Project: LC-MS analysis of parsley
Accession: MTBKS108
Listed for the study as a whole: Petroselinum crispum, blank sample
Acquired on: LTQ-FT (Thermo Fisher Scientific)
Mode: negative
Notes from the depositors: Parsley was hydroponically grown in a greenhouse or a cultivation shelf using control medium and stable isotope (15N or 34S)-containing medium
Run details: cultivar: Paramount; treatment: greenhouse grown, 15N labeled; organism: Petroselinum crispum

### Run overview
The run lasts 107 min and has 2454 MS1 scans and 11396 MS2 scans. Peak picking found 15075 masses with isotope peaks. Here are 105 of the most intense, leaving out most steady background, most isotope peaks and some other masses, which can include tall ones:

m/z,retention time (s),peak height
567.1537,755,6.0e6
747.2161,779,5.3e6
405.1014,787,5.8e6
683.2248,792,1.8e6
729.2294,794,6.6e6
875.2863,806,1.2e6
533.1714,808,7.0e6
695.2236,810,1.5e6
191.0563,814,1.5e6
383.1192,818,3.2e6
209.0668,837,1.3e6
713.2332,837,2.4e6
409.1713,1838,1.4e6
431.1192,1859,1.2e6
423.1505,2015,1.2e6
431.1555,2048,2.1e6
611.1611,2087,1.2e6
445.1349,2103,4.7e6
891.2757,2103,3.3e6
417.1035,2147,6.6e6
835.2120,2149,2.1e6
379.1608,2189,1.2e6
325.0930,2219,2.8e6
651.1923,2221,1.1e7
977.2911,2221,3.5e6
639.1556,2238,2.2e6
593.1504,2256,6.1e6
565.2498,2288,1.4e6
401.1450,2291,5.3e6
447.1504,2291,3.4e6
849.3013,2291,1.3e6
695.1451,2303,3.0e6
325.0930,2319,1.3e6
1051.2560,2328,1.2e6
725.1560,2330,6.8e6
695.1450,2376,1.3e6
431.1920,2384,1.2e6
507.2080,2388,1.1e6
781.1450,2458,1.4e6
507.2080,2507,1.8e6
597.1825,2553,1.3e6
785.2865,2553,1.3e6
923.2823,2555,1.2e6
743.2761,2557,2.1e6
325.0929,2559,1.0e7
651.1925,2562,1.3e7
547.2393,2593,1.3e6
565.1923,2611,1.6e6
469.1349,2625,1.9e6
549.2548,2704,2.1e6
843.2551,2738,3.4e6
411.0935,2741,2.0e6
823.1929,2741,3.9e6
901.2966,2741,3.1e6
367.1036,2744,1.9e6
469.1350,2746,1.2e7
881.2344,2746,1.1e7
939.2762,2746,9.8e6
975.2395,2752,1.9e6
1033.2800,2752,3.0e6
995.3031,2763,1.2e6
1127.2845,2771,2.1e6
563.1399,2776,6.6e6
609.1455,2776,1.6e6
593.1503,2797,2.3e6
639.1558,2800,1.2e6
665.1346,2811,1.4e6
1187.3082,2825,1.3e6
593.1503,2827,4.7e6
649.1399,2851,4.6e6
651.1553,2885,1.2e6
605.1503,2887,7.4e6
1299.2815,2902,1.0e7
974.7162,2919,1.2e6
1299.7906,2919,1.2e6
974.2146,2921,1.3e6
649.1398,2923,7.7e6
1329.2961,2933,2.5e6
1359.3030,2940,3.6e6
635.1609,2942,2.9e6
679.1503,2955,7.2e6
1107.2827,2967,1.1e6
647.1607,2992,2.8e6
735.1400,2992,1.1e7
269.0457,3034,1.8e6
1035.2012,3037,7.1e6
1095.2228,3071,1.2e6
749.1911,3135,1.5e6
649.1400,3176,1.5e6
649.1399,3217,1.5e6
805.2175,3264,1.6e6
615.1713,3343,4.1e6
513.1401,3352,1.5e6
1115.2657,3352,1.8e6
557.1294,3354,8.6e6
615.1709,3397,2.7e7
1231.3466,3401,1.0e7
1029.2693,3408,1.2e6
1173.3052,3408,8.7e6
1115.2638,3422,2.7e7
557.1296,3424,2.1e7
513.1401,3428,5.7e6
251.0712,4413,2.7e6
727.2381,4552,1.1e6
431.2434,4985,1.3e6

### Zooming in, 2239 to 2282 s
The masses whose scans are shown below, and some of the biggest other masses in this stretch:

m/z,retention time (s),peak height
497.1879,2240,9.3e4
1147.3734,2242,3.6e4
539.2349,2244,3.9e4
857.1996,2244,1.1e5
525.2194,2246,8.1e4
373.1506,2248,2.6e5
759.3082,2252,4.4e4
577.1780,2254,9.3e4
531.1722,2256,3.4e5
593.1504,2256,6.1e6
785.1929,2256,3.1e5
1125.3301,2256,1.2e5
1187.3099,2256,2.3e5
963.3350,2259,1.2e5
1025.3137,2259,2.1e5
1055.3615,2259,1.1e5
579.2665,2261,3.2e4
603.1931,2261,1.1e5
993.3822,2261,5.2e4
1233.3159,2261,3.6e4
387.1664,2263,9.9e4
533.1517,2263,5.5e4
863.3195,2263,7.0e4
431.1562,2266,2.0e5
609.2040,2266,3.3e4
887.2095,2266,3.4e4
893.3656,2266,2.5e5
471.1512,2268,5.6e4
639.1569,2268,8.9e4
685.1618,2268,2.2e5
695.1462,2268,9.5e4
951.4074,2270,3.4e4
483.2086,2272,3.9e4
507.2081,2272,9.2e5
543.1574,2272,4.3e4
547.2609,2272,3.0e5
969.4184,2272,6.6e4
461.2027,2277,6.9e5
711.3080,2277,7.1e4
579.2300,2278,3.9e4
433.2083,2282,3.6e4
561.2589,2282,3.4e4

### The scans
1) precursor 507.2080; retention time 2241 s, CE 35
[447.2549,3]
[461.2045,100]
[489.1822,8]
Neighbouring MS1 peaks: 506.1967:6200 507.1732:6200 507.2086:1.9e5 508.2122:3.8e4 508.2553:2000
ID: Composition C22H35O13-; not identified further. Estimated probability 0.97.
Fragment ions: 461.2045 C21H33O11- (CH2O2 lost)

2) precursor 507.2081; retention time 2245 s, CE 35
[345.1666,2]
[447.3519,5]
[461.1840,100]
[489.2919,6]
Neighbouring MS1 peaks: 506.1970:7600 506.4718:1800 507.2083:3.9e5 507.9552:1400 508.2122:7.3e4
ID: Composition C22H35O13-; not identified further. This scan alone may not settle the call. Some main peaks are unassigned, so the spectrum may be mixed.

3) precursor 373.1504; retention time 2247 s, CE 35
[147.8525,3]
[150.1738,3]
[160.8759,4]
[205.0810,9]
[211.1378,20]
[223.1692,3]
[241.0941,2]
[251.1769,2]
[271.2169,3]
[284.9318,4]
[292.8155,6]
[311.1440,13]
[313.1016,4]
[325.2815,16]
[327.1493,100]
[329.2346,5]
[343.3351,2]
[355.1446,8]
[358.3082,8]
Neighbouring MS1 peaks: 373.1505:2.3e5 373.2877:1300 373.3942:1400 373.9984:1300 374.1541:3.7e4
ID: Tentative composition C17H25O9-.

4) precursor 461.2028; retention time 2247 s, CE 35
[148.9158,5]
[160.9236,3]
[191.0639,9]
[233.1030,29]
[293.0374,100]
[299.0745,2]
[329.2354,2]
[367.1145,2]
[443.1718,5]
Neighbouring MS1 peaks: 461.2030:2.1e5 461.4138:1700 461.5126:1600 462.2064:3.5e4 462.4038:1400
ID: Appears at about the same time as scan 1, whose fragments include this mass, so it may be a piece formed before the scan. From this scan alone: Composition C21H33O11-; not identified further. This scan alone may not settle the call. Some main peaks are unassigned, so the spectrum may be mixed.

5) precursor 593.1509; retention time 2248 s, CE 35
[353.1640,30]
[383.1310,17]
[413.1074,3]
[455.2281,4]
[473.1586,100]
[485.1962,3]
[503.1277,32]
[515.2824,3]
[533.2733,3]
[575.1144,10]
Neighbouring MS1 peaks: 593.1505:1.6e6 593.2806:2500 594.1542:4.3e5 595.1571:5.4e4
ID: Composition C27H29O15-; not identified further. This scan alone may not settle the call. Some main peaks are unassigned, so the spectrum may be mixed.

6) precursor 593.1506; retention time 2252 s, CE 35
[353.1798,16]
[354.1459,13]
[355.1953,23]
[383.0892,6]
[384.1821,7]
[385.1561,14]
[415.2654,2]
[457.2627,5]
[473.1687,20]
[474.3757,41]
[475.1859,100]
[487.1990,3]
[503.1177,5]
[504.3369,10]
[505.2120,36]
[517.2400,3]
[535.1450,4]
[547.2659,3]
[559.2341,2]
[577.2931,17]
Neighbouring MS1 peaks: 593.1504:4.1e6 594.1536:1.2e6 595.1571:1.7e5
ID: Composition C27H29O15-; not identified further. This scan alone may not settle the call. Some main peaks are unassigned, so the spectrum may be mixed.

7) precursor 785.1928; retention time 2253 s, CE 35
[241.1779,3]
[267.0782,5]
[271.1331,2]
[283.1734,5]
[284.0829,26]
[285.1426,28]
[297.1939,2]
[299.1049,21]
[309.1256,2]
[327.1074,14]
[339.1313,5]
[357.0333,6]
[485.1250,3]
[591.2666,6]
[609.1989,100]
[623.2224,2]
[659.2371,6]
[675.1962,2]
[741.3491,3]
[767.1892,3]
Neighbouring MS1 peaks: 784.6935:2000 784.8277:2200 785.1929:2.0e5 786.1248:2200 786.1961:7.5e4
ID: Tentative composition C37H37O19-. This scan alone may not settle the call. Estimated probability 0.90.
Fragment ions: 609.1989 C32H33O12- | 339.1313 C13H23O10- | 327.1074 C15H19O8-

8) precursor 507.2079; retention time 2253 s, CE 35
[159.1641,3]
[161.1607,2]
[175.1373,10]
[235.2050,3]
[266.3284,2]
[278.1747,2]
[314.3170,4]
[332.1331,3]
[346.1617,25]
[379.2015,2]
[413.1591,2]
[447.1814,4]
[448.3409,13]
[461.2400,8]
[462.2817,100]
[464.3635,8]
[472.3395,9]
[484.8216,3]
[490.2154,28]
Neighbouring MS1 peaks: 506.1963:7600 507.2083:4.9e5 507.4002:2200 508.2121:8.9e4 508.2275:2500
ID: Tentative composition C22H35O13-. This ion alone may not settle the call. Some main peaks are unassigned, so the spectrum may be mixed.

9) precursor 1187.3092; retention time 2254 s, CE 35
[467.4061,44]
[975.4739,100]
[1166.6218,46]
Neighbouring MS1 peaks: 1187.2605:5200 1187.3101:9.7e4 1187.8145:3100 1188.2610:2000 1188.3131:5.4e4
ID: Tentative composition C54H59O30-. Some main peaks are unassigned, so the spectrum may be mixed.

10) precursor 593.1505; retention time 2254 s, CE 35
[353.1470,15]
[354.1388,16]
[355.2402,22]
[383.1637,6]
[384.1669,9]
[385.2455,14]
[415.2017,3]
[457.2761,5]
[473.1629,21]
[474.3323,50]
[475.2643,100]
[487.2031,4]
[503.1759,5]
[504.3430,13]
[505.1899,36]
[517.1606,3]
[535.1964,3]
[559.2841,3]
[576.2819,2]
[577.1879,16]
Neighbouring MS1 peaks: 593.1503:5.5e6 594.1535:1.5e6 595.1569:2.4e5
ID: Tentative composition C27H29O15-. This scan alone may not settle the call. Some main peaks are unassigned, so the spectrum may be mixed.

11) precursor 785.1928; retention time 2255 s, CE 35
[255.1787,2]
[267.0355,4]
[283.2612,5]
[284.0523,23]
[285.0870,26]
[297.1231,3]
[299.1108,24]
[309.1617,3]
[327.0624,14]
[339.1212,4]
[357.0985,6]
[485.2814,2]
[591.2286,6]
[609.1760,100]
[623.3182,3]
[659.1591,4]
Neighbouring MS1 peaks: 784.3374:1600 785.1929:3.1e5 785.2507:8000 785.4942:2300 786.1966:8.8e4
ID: Tentative composition C37H37O19-. This scan alone may not settle the call. Estimated probability 0.80.
Fragment ions: 659.1591 C31H31O16- | 609.1760 C35H29O10- | 357.0985 C19H17O7-

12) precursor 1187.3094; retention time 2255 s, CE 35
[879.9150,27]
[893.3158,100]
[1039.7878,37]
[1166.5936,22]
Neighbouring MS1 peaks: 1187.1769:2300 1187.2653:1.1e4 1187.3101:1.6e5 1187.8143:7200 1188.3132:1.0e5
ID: Composition C54H59O30-; not identified further. Estimated probability 0.97.

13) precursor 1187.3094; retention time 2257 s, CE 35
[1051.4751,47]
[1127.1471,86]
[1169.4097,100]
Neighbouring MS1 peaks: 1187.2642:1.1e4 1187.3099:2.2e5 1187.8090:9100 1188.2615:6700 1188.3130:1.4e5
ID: Tentative composition C54H59O30-. Some main peaks are unassigned, so the spectrum may be mixed.

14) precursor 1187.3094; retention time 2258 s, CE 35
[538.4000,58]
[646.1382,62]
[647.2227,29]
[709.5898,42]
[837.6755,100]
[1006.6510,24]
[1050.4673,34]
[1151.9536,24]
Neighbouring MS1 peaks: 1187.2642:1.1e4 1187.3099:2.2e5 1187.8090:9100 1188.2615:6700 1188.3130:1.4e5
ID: Tentative composition C54H59O30-. Some main peaks are unassigned, so the spectrum may be mixed.

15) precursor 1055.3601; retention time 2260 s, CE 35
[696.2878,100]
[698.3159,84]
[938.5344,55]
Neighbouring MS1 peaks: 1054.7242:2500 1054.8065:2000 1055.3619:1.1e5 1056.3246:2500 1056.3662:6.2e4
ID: Tentative composition C48H63O26-. Estimated probability 0.52.
Fragment ions: 698.3159 C34H50O15-• | 696.2878 C30H48O18-•

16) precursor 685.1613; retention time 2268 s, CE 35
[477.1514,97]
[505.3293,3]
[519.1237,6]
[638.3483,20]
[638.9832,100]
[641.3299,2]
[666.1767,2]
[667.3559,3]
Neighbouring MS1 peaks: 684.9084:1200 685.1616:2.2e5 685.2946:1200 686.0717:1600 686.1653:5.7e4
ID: Tentative composition C29H33O19-. This scan alone may not settle the call. Some main peaks are unassigned, so the spectrum may be mixed.

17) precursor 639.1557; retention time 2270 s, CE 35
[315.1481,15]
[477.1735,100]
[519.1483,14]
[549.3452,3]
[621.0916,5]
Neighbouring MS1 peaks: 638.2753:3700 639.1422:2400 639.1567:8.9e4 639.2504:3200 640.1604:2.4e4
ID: Tentative composition C28H31O17-. This scan alone may not settle the call.

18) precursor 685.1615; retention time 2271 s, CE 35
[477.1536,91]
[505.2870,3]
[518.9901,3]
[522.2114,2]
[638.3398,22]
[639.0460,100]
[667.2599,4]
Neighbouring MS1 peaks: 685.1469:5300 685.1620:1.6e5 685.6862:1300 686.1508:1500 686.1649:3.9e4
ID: Tentative composition C29H33O19-. This scan alone may not settle the call. Some main peaks are unassigned, so the spectrum may be mixed.

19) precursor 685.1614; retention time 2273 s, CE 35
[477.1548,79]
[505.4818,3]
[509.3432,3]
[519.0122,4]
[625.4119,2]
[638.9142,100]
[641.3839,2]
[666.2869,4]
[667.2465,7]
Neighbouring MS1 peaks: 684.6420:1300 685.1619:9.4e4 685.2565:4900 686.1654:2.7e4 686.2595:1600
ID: Tentative composition C29H33O19-. This scan alone may not settle the call. Some main peaks are unassigned, so the spectrum may be mixed.

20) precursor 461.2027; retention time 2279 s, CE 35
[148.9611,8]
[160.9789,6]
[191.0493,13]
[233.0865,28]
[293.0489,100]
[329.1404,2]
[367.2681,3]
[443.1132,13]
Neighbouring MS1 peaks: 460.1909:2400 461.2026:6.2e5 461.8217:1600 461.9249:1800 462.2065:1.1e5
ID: This mass peaks at the same time as that of scan 1, which has this ion among its fragments, so it may be a piece formed before the scan. Going by this scan only: Tentative composition C21H33O11-. This ion alone may not settle the call.

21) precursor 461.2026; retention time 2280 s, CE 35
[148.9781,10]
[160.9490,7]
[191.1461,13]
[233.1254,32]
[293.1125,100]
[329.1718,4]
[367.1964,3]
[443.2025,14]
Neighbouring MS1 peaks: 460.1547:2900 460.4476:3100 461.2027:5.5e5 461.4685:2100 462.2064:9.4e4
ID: This mass peaks at the same time as that of scan 1, whose fragments include this mass, so it may be a piece broken off in the ion source. Without that clue: Tentative composition C21H33O11-. This ion alone may not settle the call. Some main peaks are unassigned, so the spectrum may be mixed.

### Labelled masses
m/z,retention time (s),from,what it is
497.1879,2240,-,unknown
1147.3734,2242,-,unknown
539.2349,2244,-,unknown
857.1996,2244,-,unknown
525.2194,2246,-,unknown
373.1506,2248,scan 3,tentatively C17H25O9-
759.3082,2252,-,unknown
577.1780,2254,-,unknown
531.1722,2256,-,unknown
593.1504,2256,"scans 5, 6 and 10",probably C27H29O15- (the spectrum may be mixed)
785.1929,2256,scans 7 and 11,tentatively C37H37O19-
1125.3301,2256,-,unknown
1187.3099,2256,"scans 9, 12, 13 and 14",tentatively C54H59O30- (the spectrum may be mixed)
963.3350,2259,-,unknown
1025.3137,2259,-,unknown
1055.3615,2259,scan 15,tentatively C48H63O26-
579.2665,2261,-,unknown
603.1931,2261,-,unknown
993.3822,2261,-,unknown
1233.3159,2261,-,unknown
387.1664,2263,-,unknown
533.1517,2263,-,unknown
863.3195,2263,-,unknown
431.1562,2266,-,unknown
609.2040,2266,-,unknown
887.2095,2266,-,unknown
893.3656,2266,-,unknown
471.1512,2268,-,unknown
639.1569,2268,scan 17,tentatively C28H31O17-
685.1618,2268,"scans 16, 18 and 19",tentatively C29H33O19- (the spectrum may be mixed)
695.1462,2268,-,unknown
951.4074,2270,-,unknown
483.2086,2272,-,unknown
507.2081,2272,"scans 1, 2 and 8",C22H35O13-
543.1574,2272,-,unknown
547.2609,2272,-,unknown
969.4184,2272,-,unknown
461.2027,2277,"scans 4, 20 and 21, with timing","C21H33O11-, probably an in-source fragment of the molecule that gives 507.2081 (C22H35O13-)"
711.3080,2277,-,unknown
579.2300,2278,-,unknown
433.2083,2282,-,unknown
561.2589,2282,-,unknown